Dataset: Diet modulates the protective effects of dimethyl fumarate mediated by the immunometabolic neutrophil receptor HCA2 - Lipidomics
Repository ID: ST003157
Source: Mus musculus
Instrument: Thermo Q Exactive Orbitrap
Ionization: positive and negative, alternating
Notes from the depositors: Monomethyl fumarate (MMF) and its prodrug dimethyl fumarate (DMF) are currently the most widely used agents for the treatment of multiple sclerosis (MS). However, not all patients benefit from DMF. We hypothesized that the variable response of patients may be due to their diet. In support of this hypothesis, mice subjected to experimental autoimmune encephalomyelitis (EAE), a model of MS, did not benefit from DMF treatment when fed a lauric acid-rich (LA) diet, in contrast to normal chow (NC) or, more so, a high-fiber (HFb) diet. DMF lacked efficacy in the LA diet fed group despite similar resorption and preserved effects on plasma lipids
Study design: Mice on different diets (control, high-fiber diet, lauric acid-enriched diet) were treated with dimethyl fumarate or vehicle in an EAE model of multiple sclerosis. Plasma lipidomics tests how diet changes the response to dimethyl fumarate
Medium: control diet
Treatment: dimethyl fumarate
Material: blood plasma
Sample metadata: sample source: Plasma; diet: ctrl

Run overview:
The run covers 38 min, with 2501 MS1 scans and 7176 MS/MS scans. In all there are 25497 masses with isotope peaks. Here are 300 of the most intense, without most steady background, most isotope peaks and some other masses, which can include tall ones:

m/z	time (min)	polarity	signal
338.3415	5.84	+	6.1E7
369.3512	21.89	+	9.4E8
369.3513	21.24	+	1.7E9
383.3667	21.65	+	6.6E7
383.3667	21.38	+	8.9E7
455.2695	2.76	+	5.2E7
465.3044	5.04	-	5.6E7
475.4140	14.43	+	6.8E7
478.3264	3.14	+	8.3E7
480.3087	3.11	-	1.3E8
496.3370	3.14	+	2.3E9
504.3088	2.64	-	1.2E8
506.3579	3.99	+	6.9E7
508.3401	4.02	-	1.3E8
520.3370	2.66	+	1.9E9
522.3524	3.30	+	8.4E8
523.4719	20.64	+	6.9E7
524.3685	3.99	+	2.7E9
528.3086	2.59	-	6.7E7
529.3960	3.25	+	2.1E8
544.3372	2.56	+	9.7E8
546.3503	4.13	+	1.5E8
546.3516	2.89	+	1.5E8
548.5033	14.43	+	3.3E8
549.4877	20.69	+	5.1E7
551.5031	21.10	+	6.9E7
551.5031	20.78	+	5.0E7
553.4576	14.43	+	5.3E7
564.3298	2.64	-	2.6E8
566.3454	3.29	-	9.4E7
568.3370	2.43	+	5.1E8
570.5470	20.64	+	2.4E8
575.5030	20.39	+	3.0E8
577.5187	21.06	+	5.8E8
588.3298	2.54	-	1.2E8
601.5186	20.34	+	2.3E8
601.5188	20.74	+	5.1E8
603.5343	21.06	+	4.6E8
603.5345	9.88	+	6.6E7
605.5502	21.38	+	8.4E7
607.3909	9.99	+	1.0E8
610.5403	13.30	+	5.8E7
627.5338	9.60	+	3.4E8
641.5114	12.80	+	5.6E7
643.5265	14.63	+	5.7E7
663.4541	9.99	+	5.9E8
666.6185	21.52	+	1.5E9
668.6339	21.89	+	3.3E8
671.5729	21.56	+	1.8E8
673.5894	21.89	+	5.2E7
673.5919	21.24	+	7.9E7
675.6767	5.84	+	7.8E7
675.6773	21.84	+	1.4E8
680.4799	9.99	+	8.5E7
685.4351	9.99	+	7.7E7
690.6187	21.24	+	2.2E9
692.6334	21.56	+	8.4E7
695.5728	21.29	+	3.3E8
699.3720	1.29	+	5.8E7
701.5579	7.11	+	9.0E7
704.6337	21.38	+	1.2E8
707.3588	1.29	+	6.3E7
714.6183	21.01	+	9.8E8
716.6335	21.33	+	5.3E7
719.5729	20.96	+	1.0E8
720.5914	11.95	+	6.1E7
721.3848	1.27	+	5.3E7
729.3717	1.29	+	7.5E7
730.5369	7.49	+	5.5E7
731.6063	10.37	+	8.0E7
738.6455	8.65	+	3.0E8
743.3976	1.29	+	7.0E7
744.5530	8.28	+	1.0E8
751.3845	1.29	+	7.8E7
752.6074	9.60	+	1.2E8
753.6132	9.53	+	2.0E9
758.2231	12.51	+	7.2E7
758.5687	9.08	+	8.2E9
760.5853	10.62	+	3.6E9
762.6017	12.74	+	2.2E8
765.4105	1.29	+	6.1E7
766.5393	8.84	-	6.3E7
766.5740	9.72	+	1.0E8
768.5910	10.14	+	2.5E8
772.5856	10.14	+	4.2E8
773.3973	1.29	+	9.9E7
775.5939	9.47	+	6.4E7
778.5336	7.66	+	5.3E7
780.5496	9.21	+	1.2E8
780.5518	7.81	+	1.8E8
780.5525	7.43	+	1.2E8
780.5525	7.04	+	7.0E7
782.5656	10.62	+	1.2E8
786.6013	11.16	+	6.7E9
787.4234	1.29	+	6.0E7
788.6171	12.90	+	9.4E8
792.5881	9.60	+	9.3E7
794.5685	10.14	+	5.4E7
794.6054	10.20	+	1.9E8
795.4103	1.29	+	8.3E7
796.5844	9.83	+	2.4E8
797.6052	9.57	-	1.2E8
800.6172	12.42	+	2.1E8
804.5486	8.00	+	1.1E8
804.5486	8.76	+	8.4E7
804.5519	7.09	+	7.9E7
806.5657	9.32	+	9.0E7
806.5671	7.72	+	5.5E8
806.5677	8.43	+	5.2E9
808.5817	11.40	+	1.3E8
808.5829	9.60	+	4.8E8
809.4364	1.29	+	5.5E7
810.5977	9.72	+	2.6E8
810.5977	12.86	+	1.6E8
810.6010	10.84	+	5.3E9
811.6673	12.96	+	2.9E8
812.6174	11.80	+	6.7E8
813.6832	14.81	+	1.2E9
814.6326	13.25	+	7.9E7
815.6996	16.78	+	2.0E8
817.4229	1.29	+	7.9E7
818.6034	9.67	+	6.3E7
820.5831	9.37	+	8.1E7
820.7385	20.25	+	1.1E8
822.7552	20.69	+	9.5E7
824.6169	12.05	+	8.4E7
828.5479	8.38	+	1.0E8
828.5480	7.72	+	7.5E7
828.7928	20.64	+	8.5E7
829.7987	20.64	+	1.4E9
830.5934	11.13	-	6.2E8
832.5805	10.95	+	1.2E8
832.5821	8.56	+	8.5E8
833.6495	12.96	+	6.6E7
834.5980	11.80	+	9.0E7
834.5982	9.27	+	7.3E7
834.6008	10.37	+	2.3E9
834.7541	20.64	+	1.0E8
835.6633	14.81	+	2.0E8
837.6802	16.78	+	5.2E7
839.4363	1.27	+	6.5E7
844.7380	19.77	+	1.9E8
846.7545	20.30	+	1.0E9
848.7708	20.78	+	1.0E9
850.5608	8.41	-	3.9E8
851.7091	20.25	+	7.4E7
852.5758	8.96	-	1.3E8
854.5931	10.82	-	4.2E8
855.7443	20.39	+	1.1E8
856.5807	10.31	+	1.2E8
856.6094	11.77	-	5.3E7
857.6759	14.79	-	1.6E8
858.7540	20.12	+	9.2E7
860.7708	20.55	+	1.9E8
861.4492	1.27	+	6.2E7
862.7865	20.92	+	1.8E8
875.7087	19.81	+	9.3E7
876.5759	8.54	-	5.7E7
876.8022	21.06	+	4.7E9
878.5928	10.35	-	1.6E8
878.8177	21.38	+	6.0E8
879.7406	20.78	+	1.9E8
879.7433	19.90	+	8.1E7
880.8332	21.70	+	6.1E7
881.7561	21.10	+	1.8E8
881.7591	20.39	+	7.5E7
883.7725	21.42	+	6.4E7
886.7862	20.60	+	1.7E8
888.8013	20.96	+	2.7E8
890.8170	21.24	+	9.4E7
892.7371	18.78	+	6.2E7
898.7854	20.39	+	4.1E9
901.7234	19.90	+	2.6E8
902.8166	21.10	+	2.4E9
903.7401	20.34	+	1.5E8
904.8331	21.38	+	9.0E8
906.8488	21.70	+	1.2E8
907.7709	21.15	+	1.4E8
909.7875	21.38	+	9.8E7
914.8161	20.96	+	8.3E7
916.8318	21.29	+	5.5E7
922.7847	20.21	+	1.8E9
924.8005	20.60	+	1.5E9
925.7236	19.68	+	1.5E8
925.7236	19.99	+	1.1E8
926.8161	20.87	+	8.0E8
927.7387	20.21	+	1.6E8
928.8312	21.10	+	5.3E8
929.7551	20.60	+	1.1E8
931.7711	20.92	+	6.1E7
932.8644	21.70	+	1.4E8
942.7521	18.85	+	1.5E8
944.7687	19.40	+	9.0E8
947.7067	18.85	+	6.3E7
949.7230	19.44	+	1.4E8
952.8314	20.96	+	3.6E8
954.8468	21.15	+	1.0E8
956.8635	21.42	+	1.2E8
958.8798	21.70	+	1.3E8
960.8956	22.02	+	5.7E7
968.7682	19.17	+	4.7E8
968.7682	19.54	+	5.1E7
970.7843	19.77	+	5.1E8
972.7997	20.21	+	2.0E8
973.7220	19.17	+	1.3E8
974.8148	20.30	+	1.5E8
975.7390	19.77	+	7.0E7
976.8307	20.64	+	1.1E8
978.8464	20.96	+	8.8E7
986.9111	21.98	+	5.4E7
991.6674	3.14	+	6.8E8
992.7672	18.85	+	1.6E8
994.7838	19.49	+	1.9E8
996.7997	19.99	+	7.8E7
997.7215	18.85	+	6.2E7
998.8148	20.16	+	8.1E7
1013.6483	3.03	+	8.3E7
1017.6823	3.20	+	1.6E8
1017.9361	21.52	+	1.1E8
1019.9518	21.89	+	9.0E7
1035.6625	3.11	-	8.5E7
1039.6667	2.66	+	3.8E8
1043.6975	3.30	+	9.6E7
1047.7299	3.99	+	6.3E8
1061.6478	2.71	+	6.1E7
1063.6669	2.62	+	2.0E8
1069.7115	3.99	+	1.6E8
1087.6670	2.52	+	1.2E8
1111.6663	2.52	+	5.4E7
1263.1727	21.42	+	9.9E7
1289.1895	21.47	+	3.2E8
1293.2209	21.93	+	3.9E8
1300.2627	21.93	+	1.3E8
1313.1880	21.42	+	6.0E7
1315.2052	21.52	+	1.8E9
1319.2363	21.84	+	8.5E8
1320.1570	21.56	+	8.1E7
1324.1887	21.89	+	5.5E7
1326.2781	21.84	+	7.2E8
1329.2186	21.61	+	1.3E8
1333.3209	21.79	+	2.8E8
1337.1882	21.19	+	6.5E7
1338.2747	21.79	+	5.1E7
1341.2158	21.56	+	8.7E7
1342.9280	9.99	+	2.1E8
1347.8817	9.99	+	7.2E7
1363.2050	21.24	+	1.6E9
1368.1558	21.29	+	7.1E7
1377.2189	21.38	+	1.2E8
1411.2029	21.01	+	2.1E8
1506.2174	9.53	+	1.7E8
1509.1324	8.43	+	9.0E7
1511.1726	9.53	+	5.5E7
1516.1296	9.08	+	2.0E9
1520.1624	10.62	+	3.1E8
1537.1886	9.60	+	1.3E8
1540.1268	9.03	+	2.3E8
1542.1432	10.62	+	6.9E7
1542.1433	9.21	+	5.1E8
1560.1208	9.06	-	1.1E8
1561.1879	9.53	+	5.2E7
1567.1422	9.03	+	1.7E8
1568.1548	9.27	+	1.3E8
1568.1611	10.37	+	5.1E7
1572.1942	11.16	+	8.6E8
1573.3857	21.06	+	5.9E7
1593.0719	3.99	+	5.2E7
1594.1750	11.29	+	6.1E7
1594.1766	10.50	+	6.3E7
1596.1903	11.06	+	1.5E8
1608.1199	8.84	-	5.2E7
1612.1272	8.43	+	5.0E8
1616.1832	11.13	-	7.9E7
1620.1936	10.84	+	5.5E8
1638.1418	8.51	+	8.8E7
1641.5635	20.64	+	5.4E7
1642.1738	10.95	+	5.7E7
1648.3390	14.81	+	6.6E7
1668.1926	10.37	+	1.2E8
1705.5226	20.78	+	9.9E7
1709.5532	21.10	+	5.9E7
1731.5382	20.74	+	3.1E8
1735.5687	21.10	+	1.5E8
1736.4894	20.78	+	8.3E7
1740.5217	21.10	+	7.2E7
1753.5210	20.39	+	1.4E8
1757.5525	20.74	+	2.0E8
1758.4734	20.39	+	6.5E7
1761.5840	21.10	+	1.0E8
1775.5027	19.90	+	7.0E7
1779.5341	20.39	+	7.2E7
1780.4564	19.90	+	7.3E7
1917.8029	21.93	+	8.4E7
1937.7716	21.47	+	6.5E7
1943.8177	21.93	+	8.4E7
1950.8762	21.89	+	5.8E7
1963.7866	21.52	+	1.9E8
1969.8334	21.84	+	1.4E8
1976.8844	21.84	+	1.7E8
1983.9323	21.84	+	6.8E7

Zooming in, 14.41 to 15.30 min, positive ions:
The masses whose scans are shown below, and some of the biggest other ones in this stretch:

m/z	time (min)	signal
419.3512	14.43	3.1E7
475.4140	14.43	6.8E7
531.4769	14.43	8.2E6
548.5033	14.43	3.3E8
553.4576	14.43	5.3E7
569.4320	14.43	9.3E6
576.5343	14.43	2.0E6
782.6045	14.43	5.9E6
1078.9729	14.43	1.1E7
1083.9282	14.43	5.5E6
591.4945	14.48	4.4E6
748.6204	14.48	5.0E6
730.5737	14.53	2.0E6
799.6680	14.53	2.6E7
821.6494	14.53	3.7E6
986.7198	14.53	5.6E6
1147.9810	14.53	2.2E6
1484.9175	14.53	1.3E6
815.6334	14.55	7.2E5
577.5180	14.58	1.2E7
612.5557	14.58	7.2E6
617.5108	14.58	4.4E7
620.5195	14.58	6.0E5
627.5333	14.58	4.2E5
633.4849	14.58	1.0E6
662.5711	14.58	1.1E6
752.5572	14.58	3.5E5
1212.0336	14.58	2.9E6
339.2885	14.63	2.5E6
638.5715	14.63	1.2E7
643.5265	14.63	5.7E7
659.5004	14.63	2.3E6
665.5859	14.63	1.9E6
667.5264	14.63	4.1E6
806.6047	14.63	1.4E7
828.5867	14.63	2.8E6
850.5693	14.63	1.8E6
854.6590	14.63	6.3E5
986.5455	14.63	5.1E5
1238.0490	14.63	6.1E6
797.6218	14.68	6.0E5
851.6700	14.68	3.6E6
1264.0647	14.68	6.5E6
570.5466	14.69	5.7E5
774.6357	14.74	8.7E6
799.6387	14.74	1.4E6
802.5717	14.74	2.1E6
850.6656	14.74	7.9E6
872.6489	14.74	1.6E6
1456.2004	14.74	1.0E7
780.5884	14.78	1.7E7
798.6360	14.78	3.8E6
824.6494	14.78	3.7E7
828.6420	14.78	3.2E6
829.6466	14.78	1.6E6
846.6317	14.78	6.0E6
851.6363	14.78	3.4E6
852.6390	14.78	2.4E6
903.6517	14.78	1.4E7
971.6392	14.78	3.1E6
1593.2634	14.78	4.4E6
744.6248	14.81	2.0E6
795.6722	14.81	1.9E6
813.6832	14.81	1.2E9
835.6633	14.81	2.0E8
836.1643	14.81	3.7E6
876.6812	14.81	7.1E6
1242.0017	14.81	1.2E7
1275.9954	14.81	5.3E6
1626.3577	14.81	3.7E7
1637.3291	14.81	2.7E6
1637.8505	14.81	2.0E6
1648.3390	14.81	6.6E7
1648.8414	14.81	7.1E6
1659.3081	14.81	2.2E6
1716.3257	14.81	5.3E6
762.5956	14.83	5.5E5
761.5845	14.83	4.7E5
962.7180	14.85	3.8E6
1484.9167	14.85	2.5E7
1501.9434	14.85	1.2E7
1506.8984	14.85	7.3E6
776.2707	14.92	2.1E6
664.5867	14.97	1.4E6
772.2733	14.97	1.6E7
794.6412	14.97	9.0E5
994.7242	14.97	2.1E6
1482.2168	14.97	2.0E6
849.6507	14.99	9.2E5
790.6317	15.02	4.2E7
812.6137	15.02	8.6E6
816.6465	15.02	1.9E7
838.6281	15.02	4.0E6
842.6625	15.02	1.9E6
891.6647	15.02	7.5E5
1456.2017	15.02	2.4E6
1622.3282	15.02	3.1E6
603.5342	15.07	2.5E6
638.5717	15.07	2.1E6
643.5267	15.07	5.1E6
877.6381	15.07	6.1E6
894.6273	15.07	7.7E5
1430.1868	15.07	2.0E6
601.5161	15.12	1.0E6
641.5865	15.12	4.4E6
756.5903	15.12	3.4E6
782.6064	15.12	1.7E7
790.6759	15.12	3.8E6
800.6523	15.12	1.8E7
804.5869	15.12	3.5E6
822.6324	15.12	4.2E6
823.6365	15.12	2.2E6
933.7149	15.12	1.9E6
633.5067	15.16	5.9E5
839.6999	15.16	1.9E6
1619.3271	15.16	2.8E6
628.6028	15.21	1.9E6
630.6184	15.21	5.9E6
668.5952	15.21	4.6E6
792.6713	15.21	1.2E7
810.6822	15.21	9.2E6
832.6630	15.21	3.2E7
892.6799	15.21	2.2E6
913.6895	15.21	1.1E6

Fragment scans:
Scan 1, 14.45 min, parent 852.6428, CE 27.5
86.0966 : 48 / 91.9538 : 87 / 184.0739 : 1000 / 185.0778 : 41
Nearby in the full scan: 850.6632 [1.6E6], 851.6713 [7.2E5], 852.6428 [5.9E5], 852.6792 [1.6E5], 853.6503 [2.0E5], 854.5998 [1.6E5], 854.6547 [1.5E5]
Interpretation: Tentative composition C49H91NO8P+.
Annotated peaks: 86.0966 C5H12N+; 184.0739 C5H15NO4P+

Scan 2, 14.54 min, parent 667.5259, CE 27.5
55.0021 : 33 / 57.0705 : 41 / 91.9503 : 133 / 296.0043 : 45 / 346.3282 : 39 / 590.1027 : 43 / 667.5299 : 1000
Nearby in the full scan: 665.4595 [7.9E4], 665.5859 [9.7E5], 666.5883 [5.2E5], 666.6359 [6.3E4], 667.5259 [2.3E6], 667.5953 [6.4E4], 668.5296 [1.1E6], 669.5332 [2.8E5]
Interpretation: Likely inorganic or metal-containing ion. This scan alone may not settle the call.

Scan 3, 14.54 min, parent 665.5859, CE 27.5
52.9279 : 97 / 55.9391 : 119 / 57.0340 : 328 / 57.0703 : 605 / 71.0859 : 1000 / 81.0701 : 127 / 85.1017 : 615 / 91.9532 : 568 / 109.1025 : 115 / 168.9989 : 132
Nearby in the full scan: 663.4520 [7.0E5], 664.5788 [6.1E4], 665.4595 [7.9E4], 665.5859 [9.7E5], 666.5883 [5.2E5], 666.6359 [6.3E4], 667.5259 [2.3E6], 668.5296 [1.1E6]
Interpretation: Candidate ion formulas, none certain: C45H77O3+, score 0.66. Top candidate: [M+H]+ of C45H76O3. Under C45H77O3+: assigned product ions: 109.1025 C8H13+, 85.1017 C6H13+, 81.0701 C6H9+, 71.0859 C5H11+, 57.0703 C4H9+, 57.0340 C3H5O+.

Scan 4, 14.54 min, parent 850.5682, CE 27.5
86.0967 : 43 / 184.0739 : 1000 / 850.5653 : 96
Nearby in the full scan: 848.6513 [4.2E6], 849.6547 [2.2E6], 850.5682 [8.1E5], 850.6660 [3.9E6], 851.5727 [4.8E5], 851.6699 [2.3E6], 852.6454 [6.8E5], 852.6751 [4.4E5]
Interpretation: Probably PC 38:3, C46H86NO8P, as [M+K]+. This ion alone may not settle the call. The spectrum may be mixed.
Annotated peaks: 86.0967 C5H12N+; 850.5653 C46H86KNO8P+ (precursor)

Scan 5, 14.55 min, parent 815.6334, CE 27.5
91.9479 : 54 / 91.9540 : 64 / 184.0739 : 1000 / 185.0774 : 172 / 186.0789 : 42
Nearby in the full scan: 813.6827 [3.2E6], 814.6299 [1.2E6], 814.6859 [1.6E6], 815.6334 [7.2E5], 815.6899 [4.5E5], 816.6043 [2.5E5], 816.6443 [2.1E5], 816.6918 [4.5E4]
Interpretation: Lipid PC 38:2 (C46H88NO8P, [M+H]+); chains and positions are not fixed. What was isolated is the M+1 isotope of that ion.

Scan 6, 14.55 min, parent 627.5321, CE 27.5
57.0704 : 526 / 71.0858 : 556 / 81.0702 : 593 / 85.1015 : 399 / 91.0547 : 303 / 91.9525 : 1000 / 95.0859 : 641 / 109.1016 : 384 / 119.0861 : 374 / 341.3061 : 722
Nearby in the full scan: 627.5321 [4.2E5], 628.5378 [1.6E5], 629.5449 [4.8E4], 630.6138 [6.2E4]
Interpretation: Tentative composition C41H71O4+. This spectrum alone may not be enough to confirm it.
Annotated peaks: 57.0704 C4H9+; 71.0858 C5H11+; 81.0702 C6H9+; 85.1015 C6H13+; 91.0547 C7H7+; 95.0859 C7H11+; 109.1016 C8H13+; 119.0861 C9H11+; 341.3061 C21H41O3+

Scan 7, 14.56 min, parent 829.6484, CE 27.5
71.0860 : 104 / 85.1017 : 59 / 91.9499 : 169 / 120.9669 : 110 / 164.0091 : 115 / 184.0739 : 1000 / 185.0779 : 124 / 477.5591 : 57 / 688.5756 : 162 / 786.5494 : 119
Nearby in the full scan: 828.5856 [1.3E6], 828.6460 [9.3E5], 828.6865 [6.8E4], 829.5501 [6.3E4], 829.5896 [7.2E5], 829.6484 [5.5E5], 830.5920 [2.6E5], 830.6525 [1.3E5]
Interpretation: Tentative composition C47H91NO8P+. The spectrum may be mixed.

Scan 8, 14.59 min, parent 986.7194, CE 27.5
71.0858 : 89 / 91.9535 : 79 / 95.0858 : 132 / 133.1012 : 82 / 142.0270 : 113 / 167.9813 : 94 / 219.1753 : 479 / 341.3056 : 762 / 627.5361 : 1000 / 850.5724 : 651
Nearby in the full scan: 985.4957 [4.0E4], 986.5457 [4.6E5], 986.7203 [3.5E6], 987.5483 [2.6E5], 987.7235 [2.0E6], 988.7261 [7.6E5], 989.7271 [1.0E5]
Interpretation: Fragments with one fitting formula: 95.0858 C7H11+, 71.0858 C5H11+.

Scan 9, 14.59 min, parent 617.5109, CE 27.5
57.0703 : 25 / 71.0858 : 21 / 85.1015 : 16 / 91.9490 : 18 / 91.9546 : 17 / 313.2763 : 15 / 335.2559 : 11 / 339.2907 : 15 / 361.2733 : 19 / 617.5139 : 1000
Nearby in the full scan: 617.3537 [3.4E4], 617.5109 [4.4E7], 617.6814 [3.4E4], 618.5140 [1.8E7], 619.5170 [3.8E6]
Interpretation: Likely formula C37H70O5 ([M+Na]+, ion C37H70NaO5+). Class: Glycerolipids.
Annotated peaks: 57.0703 C4H9+; 71.0858 C5H11+; 85.1015 C6H13+; 313.2763 C19H37O3+; 335.2559 C19H36NaO3+; 361.2733 C21H38NaO3+; 617.5139 C37H70NaO5+ (precursor)

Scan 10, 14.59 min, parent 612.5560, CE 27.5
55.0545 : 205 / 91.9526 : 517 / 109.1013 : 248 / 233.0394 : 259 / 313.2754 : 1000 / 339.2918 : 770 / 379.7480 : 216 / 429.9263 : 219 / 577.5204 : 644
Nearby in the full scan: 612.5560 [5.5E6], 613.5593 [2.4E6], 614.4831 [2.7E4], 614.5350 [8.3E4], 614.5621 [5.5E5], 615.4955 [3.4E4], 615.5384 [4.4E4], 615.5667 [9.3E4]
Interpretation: Elutes with scan 9, and the two masses fit one molecule, C37H70O5, as [M+Na]+ there and [M+NH4]+ here. diacylglycerol; DG 16:0_18:1; C37H70O5; [M+NH4]+.
Annotated peaks: 55.0545 C4H7+; 109.1013 C8H13+; 313.2754 C19H37O3+; 339.2918 C21H39O3+; 577.5204 C37H69O4+ (H2O + NH3 lost)

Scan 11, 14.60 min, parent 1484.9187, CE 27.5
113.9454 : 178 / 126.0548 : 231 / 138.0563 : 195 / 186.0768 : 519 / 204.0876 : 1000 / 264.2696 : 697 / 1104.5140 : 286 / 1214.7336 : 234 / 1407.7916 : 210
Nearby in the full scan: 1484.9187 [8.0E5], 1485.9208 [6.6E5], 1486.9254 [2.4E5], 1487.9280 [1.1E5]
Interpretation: Tentatively CCCCCCCCCCCCCC=CC(O)C(COC1OC(CO)C(OC2OC(CO)C(OC3OC(CO)C(O)C(O)C3NC(C)=O)C(OC3(C(=O)O)CC(O)C(NC(=O)CO)C(C(O)C(O)CO)O3)C2O)C(O)C1O)NC(=O)CCCCCCCCCCCCCCCCCCCCCCC or a related isomer (C73H133N3O27, [M+H]+). This scan alone may not settle the call.
Annotated peaks: 126.0548 C6H8NO2+; 138.0563 C7H8NO2+; 186.0768 C8H12NO4+; 204.0876 C8H14NO5+; 264.2696 C18H34N+

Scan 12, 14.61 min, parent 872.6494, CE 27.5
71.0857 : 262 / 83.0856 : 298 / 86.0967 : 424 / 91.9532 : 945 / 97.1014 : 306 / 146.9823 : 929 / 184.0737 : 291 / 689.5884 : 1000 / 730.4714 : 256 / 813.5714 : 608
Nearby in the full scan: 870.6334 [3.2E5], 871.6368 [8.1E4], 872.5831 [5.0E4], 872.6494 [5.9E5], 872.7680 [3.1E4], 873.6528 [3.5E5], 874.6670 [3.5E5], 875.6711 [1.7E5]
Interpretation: Likely formula C50H92NO7P ([M+Na]+, ion C50H92NNaO7P+).
Annotated peaks: 71.0857 C5H11+; 83.0856 C6H11+; 86.0967 C5H12N+; 97.1014 C7H13+; 146.9823 C2H5NaO4P+

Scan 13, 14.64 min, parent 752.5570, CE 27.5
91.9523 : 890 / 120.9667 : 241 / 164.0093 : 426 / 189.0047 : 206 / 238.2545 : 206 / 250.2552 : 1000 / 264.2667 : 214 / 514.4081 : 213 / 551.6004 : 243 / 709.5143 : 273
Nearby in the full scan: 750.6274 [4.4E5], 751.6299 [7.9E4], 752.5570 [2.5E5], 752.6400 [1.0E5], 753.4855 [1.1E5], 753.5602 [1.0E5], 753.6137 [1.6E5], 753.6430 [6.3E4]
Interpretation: Probably PE O-36:2, C41H80NO7P, as [M+Na]+. This ion alone may not settle the call.
Annotated peaks: 164.0093 C2H8NNaO4P+; 238.2545 C16H32N+; 250.2552 C17H32N+; 264.2667 C16H35NNa+; 709.5143 C39H75NaO7P+ (C2H5N lost)

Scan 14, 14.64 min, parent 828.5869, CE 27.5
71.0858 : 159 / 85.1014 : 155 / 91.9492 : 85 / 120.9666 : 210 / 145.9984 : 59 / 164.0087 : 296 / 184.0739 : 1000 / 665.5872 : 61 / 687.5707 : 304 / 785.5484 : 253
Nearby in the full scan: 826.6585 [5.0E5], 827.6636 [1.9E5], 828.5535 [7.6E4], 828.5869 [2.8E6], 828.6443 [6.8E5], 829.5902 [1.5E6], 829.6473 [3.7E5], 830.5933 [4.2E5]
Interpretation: Tentative composition C47H84NNaO7P+. This ion alone may not settle the call.
Annotated peaks: 71.0858 C5H11+; 85.1014 C6H13+; 145.9984 C2H6NNaO3P+; 164.0087 C2H8NNaO4P+; 687.5707 C45H76NaO3+ (C2H8NO4P lost); 785.5484 C45H79NaO7P+ (C2H5N lost)

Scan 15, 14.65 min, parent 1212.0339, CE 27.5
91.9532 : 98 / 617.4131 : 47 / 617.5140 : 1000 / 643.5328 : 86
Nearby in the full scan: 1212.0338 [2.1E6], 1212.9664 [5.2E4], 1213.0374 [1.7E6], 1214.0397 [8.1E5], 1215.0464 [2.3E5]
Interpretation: Appears at about the same time as scan 10, and the two masses fit one molecule, C37H70O5, as [M+NH4]+ there and [2M+Na]+ here. That would make the ion C74H140NaO10+.

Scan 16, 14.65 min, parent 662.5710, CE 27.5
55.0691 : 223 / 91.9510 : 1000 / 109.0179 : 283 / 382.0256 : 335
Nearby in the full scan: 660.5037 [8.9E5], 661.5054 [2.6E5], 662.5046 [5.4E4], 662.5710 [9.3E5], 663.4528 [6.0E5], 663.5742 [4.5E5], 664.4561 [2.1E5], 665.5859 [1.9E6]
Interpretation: Tentative composition C41H76NO5+. This ion alone may not settle the call. Some main peaks are unassigned, so the spectrum may be mixed.

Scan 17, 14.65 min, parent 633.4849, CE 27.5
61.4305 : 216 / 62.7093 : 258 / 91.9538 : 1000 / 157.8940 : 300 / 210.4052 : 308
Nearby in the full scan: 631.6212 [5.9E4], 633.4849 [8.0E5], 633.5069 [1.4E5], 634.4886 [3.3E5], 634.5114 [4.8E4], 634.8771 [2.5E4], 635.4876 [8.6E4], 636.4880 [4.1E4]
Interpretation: Comes out with scan 10, and the two masses fit one molecule, C37H70O5, as [M+NH4]+ there and [M+K]+ here. So this ion is probably C37H70KO5+.

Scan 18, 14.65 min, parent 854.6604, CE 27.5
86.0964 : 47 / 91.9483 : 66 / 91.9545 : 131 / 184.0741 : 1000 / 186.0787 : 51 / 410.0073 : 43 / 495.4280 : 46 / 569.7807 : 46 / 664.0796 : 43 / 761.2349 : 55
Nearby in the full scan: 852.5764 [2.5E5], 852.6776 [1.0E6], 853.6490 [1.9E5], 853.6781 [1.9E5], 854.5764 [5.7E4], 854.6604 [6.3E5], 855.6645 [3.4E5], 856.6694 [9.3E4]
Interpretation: Tentative composition C49H93NO8P+.
Annotated peaks: 86.0964 C5H12N+; 184.0741 C5H15NO4P+

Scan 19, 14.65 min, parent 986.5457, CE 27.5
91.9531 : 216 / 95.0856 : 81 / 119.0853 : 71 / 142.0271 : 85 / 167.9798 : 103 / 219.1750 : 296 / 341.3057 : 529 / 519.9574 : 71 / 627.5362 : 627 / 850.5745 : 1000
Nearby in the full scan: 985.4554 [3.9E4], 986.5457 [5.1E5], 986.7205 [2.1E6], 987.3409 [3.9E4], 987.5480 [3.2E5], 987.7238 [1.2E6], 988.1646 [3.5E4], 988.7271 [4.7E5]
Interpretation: Fragments with one fitting formula: 95.0856 C7H11+. The spectrum may be mixed.

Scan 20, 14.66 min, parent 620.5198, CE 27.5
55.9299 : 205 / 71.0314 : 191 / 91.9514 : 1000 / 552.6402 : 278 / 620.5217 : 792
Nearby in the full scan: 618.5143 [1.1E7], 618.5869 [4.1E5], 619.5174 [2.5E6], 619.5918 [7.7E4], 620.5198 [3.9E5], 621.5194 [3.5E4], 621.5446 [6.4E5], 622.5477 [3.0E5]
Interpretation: Likely inorganic or metal-containing ion.

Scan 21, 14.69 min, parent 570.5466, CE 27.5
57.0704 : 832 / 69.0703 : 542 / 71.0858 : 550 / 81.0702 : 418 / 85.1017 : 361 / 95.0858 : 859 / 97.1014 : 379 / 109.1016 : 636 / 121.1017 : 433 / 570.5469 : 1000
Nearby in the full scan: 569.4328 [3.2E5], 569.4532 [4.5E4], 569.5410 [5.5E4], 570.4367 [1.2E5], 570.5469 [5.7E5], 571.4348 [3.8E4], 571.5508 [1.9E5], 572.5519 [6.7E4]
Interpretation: Candidate ion formulas, none certain: C35H72NO4+, score 0.78. Under C35H72NO4+: peaks explained: 121.1017 C9H13+, 109.1016 C8H13+, 97.1014 C7H13+, 95.0858 C7H11+, 85.1017 C6H13+, 81.0702 C6H9+, 71.0858 C5H11+, 69.0703 C5H9+, 57.0704 C4H9+.

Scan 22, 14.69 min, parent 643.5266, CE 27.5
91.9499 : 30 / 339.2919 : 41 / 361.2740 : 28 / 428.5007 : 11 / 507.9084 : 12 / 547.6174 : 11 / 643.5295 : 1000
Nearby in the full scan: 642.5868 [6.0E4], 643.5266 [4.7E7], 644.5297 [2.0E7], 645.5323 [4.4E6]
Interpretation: Tentative composition C39H72NaO5+.
Annotated peaks: 339.2919 C21H39O3+; 643.5295 C39H72NaO5+ (precursor)

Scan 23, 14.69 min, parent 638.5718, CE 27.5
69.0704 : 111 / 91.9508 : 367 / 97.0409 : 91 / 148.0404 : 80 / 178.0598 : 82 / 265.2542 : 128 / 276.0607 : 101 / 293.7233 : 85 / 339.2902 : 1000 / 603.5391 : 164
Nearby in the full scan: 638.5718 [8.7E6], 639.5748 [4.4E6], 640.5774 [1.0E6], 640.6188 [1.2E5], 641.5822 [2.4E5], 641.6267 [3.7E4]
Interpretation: Appears at about the same time as scan 22, and together they fit one molecule, C39H72O5, as [M+Na]+ there and [M+NH4]+ here. Fragments are those of a diacylglycerol. Mass fits DG 18:1_18:1, C39H72O5, as [M+NH4]+.
Annotated peaks: 69.0704 C5H9+; 148.0404 C8H6NO2+; 265.2542 C18H33O+; 339.2902 C21H39O3+; 603.5391 C39H71O4+ (H2O + NH3 lost)

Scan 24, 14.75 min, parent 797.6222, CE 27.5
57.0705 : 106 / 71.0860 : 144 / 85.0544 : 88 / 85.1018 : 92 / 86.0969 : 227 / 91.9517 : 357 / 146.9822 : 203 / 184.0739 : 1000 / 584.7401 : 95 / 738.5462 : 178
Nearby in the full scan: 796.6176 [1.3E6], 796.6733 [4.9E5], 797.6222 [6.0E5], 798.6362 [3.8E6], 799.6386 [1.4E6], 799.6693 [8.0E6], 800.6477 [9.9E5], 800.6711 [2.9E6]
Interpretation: Tentative composition C45H86N2O7P+. This ion alone may not settle the call.
Annotated peaks: 57.0705 C4H9+; 71.0860 C5H11+; 85.1018 C6H13+; 86.0969 C5H12N+; 184.0739 C5H15NO4P+; 738.5462 C42H77NO7P+ (C3H9N lost)

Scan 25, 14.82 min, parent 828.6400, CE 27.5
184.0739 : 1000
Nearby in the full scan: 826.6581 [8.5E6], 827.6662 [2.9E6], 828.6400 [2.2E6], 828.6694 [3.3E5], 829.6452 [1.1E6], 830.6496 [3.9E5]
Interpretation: Tentative composition C47H91NO8P+.
Annotated peaks: 184.0739 C5H15NO4P+

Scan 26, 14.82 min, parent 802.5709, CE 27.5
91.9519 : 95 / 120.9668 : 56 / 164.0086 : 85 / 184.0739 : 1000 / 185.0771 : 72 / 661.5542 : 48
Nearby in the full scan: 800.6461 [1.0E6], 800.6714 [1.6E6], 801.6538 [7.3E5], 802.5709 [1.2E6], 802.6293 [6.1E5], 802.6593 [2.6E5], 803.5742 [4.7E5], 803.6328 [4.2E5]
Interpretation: Ion formula C45H82NNaO7P+; adduct and structure open. Class: Glycerophospholipids. This ion alone may not settle the call.
Annotated peaks: 164.0086 C2H8NNaO4P+; 661.5542 C43H74NaO3+ (C2H8NO4P lost)

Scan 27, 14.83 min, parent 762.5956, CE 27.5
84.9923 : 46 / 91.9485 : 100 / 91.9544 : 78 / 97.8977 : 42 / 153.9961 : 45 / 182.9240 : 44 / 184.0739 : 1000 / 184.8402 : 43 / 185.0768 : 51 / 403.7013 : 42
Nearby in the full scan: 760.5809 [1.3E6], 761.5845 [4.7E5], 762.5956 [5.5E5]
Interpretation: Lipid PC 34:0 (C42H84NO8P, [M+H]+); chains and positions are not fixed.
Annotated peaks: 84.9923 C3HO3+; 184.0739 C5H15NO4P+

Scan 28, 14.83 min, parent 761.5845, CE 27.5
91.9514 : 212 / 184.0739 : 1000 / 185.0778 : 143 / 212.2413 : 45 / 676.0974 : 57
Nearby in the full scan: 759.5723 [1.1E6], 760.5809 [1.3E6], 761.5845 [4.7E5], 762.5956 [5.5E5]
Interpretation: Probably PC 34:1, C42H82NO8P, as [M+H]+. What was isolated is the M+1 isotope of that ion.

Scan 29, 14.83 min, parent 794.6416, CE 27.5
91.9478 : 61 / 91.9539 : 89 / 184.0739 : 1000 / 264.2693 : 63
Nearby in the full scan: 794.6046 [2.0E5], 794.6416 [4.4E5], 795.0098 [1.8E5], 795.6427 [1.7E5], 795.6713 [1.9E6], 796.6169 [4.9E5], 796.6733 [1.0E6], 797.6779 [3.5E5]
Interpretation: Tentative composition C47H89NO6P+. This ion alone may not settle the call.
Annotated peaks: 184.0739 C5H15NO4P+; 264.2693 C18H34N+

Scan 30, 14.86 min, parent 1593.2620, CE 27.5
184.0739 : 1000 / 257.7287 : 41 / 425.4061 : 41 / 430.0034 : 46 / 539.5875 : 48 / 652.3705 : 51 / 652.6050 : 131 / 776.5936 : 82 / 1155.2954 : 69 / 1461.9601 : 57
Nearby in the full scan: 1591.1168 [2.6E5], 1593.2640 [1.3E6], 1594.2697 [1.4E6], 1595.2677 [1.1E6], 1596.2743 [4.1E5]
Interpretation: Probably PC 36:1, C44H86NO8P, as [2M+NH4]+. This ion alone may not settle the call.
Annotated peaks: 184.0739 C5H15NO4P+; 1155.2954 C79H164N3+

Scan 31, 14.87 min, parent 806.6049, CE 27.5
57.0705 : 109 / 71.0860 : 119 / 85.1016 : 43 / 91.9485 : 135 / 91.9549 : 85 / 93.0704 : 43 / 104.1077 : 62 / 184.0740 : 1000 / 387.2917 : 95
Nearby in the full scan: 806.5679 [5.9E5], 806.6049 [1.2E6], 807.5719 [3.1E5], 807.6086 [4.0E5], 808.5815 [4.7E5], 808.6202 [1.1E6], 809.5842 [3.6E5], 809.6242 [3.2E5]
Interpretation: This mass peaks at the same time as that of scan 14, and the two masses fit one molecule, C47H84NO7P, as [M+Na]+ there and [M+H]+ here. That would make the ion C47H85NO7P+.
Annotated peaks: 57.0705 C4H9+; 71.0860 C5H11+; 85.1016 C6H13+; 93.0704 C7H9+; 104.1077 C5H14NO+; 184.0740 C5H15NO4P+; 387.2917 C25H39O3+

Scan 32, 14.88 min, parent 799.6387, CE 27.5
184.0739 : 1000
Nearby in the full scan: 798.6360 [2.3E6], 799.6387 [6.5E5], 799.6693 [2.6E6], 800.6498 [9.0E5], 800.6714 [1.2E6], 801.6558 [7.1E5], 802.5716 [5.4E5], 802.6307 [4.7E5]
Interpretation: Probably PC O-38:3, C46H88NO7P, as [M+H]+. What was isolated is the M+1 isotope of that ion. The spectrum may be mixed.

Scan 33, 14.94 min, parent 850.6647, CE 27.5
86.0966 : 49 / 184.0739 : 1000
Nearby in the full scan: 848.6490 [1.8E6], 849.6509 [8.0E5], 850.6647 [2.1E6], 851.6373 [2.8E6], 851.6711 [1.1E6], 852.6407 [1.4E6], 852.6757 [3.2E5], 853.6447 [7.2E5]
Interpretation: This mass peaks at the same time as that of scan 12, and together they fit one molecule, C50H92NO7P, as [M+Na]+ there and [M+H]+ here. Probably PC O-42:5, C50H92NO7P, as [M+H]+.
Annotated peaks: 86.0966 C5H12N+; 184.0739 C5H15NO4P+

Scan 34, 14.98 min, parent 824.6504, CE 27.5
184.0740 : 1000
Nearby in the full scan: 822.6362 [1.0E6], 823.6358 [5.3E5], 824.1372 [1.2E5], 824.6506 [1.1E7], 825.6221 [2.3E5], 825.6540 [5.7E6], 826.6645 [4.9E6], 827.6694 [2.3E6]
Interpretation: Likely formula C48H90NO7P ([M+H]+, ion C48H91NO7P+). Class: Glycerophospholipids. This scan alone may not settle the call.
Annotated peaks: 184.0740 C5H15NO4P+

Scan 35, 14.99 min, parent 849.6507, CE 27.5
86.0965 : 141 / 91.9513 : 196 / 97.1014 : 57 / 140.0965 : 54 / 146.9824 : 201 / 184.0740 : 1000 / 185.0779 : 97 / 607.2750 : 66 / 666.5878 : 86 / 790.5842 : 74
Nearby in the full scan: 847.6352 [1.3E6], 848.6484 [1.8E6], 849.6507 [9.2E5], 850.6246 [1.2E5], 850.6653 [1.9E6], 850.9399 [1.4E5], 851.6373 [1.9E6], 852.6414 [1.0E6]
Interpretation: Fragments with one fitting formula: 97.1014 C7H13+, 86.0965 C5H12N+.

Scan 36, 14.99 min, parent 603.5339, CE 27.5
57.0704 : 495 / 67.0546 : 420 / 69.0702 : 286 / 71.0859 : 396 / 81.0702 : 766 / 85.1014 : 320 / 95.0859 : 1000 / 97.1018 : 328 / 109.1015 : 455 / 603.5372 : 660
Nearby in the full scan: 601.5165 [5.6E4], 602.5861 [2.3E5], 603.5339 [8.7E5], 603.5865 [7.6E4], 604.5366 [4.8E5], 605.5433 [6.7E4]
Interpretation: Tentative composition C39H71O4+.
Annotated peaks: 57.0704 C4H9+; 67.0546 C5H7+; 69.0702 C5H9+; 71.0859 C5H11+; 81.0702 C6H9+; 85.1014 C6H13+; 95.0859 C7H11+; 97.1018 C7H13+; 109.1015 C8H13+; 603.5372 C39H71O4+ (precursor)

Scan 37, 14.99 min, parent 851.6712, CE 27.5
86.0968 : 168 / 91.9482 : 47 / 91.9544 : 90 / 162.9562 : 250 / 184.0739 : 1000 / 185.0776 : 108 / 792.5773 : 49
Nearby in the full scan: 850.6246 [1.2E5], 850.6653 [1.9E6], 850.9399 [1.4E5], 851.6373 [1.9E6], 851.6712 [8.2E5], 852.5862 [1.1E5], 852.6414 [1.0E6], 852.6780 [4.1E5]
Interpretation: Probably PC O-42:5, C50H92NO7P, as [M+H]+. What was isolated is the M+1 isotope of that ion. The spectrum may be mixed.

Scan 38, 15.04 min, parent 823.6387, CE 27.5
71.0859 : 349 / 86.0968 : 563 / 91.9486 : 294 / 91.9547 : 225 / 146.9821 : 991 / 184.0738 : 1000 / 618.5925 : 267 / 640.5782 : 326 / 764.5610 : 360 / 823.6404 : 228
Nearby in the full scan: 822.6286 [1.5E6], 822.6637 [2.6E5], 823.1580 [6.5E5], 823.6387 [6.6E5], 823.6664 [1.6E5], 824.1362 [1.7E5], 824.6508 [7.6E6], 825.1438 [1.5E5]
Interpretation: Tentative composition C46H90NNaO7P+. Class: Glycerophospholipids. What was isolated is the M+1 isotope of that ion. The spectrum may be mixed.

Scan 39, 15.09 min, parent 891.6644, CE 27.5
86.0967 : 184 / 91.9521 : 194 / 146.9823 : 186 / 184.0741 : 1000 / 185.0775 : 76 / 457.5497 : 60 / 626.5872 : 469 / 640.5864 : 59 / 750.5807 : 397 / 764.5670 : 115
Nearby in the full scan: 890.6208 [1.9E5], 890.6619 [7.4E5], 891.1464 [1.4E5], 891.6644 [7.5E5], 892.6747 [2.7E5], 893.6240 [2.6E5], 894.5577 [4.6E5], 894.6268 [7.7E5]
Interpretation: Probably PC 44:6, C52H92NO8P, as [M+H]+. What was isolated is the M+1 isotope of that ion.

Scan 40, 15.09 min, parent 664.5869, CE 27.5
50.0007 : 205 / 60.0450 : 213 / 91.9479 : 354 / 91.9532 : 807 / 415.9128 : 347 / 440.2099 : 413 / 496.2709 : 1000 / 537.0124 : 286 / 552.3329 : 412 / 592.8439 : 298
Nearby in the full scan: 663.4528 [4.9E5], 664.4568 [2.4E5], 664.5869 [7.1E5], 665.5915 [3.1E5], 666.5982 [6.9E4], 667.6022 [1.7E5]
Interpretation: Tentative composition C41H78NO5+. This scan alone may not settle the call. Some main peaks are unassigned, so the spectrum may be mixed.

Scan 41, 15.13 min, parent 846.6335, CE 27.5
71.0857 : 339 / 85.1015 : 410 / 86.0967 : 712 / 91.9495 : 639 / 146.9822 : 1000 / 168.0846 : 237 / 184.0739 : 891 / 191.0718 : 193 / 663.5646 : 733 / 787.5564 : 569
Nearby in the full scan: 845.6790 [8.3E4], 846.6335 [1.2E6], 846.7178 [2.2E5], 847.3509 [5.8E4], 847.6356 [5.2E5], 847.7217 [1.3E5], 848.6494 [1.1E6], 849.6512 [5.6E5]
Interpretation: Comes out with scan 34, and together they fit one molecule, C48H90NO7P, as [M+H]+ there and [M+Na]+ here. Probably PC O-40:4, C48H90NO7P, as [M+Na]+. This ion alone may not settle the call.
Annotated peaks: 71.0857 C5H11+; 85.1015 C6H13+; 86.0967 C5H12N+; 146.9822 C2H5NaO4P+; 191.0718 C11H11O3+

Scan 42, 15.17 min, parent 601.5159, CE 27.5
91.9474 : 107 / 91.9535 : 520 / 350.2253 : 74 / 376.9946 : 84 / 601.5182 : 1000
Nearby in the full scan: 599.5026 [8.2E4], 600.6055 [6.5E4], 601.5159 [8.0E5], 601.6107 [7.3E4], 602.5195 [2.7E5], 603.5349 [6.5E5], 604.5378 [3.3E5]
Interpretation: Likely inorganic or metal-containing ion.

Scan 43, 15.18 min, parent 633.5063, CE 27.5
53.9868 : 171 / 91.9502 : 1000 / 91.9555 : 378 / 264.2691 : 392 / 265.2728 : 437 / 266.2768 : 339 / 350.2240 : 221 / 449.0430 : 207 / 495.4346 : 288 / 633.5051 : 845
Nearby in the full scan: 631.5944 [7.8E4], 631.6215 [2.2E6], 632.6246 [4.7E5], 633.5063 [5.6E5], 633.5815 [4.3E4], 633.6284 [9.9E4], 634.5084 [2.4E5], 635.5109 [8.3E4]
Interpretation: Ion formula C37H70NaO6+; adduct and structure open. This ion alone may not settle the call. Some main peaks are unassigned, so the spectrum may be mixed.

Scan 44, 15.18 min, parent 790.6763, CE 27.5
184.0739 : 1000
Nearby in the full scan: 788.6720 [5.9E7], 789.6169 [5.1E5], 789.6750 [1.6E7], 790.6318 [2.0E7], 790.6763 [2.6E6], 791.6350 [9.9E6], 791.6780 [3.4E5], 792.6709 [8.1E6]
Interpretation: Probably PC O-37:0, C45H92NO7P, as [M+H]+. The spectrum may be mixed.
Annotated peaks: 184.0739 C5H15NO4P+

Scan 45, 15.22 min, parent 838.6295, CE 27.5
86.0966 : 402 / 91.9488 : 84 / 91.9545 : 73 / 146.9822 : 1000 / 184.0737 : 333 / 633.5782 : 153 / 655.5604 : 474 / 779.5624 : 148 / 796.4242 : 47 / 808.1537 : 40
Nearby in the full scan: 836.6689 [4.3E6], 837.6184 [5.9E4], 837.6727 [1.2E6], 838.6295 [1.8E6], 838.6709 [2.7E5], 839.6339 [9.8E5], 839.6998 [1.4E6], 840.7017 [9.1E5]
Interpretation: Probably PC 38:1, C46H90NO8P, as [M+Na]+. This ion alone may not settle the call.
Annotated peaks: 86.0966 C5H12N+; 146.9822 C2H5NaO4P+; 779.5624 C43H81NaO8P+ (C3H9N lost)

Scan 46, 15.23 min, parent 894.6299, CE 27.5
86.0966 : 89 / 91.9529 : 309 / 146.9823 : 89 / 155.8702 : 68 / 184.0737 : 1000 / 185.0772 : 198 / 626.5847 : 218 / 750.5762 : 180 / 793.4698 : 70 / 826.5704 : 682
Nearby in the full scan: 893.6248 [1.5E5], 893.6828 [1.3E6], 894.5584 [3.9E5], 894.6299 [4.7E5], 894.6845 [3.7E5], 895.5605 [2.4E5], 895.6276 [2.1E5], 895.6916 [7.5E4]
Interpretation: Mass differences fit C5H8 to 826.5704. Fragments with one fitting formula: 86.0966 C5H12N+. The spectrum may be mixed.

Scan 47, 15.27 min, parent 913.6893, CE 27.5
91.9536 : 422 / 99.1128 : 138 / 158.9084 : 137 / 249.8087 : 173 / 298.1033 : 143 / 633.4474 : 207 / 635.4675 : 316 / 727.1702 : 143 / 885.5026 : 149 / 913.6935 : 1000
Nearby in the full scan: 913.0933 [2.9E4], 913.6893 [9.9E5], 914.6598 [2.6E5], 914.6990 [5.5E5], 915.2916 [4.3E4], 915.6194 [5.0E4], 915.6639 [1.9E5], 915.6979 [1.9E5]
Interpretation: Tentative composition C57H94NaO7+. This scan alone may not settle the call.

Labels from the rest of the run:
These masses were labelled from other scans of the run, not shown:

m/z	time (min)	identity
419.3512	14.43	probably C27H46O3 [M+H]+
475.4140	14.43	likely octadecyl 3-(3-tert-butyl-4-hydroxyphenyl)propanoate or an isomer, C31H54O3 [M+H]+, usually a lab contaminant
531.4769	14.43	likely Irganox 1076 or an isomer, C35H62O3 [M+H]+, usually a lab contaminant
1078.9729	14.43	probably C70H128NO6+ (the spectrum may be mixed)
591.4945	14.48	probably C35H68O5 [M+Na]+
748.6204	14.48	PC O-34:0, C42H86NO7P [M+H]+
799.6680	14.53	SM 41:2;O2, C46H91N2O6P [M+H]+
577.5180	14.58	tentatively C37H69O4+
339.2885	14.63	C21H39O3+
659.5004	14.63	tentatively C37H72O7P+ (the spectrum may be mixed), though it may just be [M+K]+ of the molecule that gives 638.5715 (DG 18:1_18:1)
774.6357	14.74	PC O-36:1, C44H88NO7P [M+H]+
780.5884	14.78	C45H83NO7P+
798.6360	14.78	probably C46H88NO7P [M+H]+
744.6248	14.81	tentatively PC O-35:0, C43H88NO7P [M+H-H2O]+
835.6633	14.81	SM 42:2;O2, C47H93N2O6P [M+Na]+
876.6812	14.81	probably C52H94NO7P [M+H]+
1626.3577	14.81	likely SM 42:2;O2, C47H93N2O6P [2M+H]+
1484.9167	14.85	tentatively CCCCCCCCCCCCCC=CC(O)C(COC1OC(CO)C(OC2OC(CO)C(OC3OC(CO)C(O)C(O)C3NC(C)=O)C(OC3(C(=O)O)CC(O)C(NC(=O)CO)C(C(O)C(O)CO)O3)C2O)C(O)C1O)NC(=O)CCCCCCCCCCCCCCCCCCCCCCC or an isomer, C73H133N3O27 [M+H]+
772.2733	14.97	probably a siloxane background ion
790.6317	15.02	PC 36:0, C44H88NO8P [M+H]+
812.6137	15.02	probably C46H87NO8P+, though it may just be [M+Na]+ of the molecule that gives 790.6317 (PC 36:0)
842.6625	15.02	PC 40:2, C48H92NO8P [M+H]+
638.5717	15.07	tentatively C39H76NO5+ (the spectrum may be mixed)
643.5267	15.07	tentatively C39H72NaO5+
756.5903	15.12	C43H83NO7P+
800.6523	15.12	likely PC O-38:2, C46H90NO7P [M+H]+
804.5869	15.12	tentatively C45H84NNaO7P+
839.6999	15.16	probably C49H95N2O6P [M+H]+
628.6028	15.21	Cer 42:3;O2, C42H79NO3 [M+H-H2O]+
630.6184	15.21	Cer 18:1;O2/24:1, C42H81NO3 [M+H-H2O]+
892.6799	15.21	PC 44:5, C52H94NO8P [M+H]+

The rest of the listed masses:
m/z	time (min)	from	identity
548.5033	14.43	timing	probably [M+NH4]+ of the molecule that gives 531.4769 (likely Irganox 1076 or an isomer), usually a lab contaminant
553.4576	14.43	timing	probably [M+Na]+ of the molecule that gives 531.4769 (likely Irganox 1076 or an isomer), usually a lab contaminant
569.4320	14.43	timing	probably [M+K]+ of the molecule that gives 531.4769 (likely Irganox 1076 or an isomer), usually a lab contaminant
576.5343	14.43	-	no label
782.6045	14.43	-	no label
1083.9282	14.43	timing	probably [2M+Na]+ of the molecule that gives 531.4769 (likely Irganox 1076 or an isomer), usually a lab contaminant
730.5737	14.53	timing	probably [M+H]+ of the molecule that gives 752.5572 (likely PE O-36:2)
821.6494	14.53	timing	probably [M+Na]+ of the molecule that gives 799.6680 (SM 41:2;O2)
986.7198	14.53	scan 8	no label
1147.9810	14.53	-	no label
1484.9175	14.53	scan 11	tentatively CCCCCCCCCCCCCC=CC(O)C(COC1OC(CO)C(OC2OC(CO)C(OC3OC(CO)C(O)C(O)C3NC(C)=O)C(OC3(C(=O)O)CC(O)C(NC(=O)CO)C(C(O)C(O)CO)O3)C2O)C(O)C1O)NC(=O)CCCCCCCCCCCCCCCCCCCCCCC or an isomer, C73H133N3O27 [M+H]+
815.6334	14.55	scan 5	perhaps an isotope peak of C46H89NO8P+
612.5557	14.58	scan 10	DG 16:0_18:1, C37H70O5 [M+NH4]+
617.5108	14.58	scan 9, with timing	probably [M+Na]+ of the molecule that gives 612.5557 (DG 16:0_18:1)
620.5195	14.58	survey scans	probably an isotope peak of 617.5108
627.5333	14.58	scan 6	tentatively C41H71O4+
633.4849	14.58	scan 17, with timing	probably [M+K]+ of the molecule that gives 612.5557 (DG 16:0_18:1)
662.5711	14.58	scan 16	tentatively C41H76NO5+ (the spectrum may be mixed)
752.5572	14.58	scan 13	likely PE O-36:2, C41H80NO7P [M+Na]+
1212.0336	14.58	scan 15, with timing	probably [2M+Na]+ of the molecule that gives 612.5557 (DG 16:0_18:1)
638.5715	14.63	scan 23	DG 18:1_18:1, C39H72O5 [M+NH4]+
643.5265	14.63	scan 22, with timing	probably [M+Na]+ of the molecule that gives 638.5715 (DG 18:1_18:1)
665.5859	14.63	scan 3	no label
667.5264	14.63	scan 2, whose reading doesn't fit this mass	no label
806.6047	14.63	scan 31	C47H85NO7P+, which with 828.5867 fits [M+H]+ of C47H84NO7P
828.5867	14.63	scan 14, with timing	probably [M+Na]+ of the molecule that gives 806.6047 (C47H84NO7P)
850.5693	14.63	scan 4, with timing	likely PC 38:3, C46H86NO8P [M+K]+ (the spectrum may be mixed), though it may just be [M+2Na-H]+ of the molecule that gives 806.6047 (C47H84NO7P)
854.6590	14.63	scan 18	tentatively C49H93NO8P+
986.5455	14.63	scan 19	no label
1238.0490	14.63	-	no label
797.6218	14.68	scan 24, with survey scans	probably an isotope peak of 796.6177, and not the ion that its scan alone suggests
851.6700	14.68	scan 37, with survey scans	probably an isotope peak of 850.6656
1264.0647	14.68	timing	probably [2M+Na]+ of the molecule that gives 638.5715 (DG 18:1_18:1)
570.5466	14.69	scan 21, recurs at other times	no label (perhaps background, or a peak's tail)
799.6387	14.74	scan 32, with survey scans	probably an isotope peak of 798.6360
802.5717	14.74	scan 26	probably C45H82NNaO7P+
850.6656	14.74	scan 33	likely PC O-42:5, C50H92NO7P [M+H]+
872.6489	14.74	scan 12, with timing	probably [M+Na]+ of the molecule that gives 850.6656 (likely PC O-42:5)
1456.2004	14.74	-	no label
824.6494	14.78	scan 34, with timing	probably [M+H]+ of the molecule that gives 846.6317 (likely PC O-40:4)
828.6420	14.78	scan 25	tentatively C47H91NO8P+
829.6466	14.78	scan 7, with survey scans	probably an isotope peak of 828.6420
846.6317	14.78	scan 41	likely PC O-40:4, C48H90NO7P [M+Na]+
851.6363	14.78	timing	probably [M+K]+ of the molecule that gives 835.6633 (SM 42:2;O2)
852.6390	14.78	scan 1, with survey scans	probably an isotope peak of 851.6363, and not the ion that its scan alone suggests
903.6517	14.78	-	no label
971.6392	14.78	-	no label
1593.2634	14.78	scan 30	likely PC 36:1, C44H86NO8P [2M+NH4]+
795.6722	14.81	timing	probably [M+H-H2O]+ of the molecule that gives 1626.3577 (likely SM 42:2;O2)
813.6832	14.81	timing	probably [M+H]+ of the molecule that gives 835.6633 (SM 42:2;O2)
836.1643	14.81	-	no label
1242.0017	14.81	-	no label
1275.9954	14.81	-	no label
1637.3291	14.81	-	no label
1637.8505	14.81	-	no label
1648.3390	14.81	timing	probably [2M+Na]+ of the molecule that gives 835.6633 (SM 42:2;O2)
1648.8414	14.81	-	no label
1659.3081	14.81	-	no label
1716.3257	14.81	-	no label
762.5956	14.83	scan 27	PC 34:0, C42H84NO8P [M+H]+
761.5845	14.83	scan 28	perhaps an isotope peak of C42H83NO8P+
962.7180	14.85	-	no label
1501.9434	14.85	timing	probably [M+NH4]+ of the molecule that gives 1484.9167 (C73H133N3O27)
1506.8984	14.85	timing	probably [M+Na]+ of the molecule that gives 1484.9167 (C73H133N3O27)
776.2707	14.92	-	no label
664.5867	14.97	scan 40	tentatively C41H78NO5+ (the spectrum may be mixed)
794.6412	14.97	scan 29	tentatively C47H89NO6P+
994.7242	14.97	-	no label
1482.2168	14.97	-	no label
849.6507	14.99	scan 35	no label
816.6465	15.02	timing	probably [M+H]+ of the molecule that gives 838.6281 (likely PC 38:1)
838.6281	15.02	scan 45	likely PC 38:1, C46H90NO8P [M+Na]+
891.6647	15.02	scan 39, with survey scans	probably an isotope peak of 890.6619
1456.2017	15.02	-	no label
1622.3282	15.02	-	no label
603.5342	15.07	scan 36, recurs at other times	tentatively C39H71O4+ (perhaps background, or a peak's tail)
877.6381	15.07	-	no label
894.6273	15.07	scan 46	no label
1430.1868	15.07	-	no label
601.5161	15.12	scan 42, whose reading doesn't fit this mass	no label
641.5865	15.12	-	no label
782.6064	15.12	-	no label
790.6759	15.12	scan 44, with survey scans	probably an isotope peak of 787.6693, and not the ion that its scan alone suggests
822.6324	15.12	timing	probably [M+Na]+ of the molecule that gives 800.6523 (likely PC O-38:2)
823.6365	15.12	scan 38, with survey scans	probably an isotope peak of 822.6324
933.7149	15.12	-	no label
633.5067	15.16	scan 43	probably C37H70NaO6+ (the spectrum may be mixed)
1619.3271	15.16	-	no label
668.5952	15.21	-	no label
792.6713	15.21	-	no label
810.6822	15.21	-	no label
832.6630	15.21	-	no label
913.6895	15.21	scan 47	tentatively C57H94NaO7+

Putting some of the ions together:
- At 14.43 min, 5 masses probably come from one molecule, likely Irganox 1076 or an isomer (C35H62O3), usually a lab contaminant: 531.4769 [M+H]+, 553.4576 [M+Na]+, 548.5033 [M+NH4]+, 569.4320 [M+K]+ and 1083.9282 [2M+Na]+.
- At 14.53 min, 2 masses probably come from one molecule, SM 41:2;O2 (C46H91N2O6P): 799.6680 [M+H]+ and 821.6494 [M+Na]+.
- At 14.58 min, 4 masses probably come from one molecule, DG 16:0_18:1 (C37H70O5): 612.5557 [M+NH4]+, 617.5108 [M+Na]+, 633.4849 [M+K]+ and 1212.0336 [2M+Na]+.
- At 14.58 min, 2 masses probably come from one molecule, likely PE O-36:2 (C41H80NO7P): 752.5572 [M+Na]+ and 730.5737 [M+H]+.
- At 14.63 min, 3 masses probably come from one molecule, DG 18:1_18:1 (C39H72O5): 638.5715 [M+NH4]+, 643.5265 [M+Na]+ and 1264.0647 [2M+Na]+.
- At 14.63 min, 2 masses probably come from one molecule, C47H84NO7P: 806.6047 [M+H]+ and 828.5867 [M+Na]+.
- At 14.74 min, 2 masses probably come from one molecule, likely PC O-42:5 (C50H92NO7P): 850.6656 [M+H]+ and 872.6489 [M+Na]+.
- At 14.78 min, 2 masses probably come from one molecule, likely PC O-40:4 (C48H90NO7P): 846.6317 [M+Na]+ and 824.6494 [M+H]+.
- At 14.81 min, 4 masses probably come from one molecule, SM 42:2;O2 (C47H93N2O6P): 835.6633 [M+Na]+, 813.6832 [M+H]+, 851.6363 [M+K]+ and 1648.3390 [2M+Na]+.
- At 14.81 min, 2 masses probably come from one molecule, likely SM 42:2;O2 (C47H93N2O6P): 1626.3577 [2M+H]+ and 795.6722 [M+H-H2O]+.
- At 14.85 min, 3 masses probably come from one molecule, tentatively CCCCCCCCCCCCCC=CC(O)C(COC1OC(CO)C(OC2OC(CO)C(OC3OC(CO)C(O)C(O)C3NC(C)=O)C(OC3(C(=O)O)CC(O)C(NC(=O)CO)C(C(O)C(O)CO)O3)C2O)C(O)C1O)NC(=O)CCCCCCCCCCCCCCCCCCCCCCC or an isomer (C73H133N3O27): 1484.9167 [M+H]+, 1506.8984 [M+Na]+ and 1501.9434 [M+NH4]+.
- At 15.02 min, 2 masses probably come from one molecule, likely PC 38:1 (C46H90NO8P): 838.6281 [M+Na]+ and 816.6465 [M+H]+.
- At 15.12 min, 2 masses probably come from one molecule, likely PC O-38:2 (C46H90NO7P): 800.6523 [M+H]+ and 822.6324 [M+Na]+.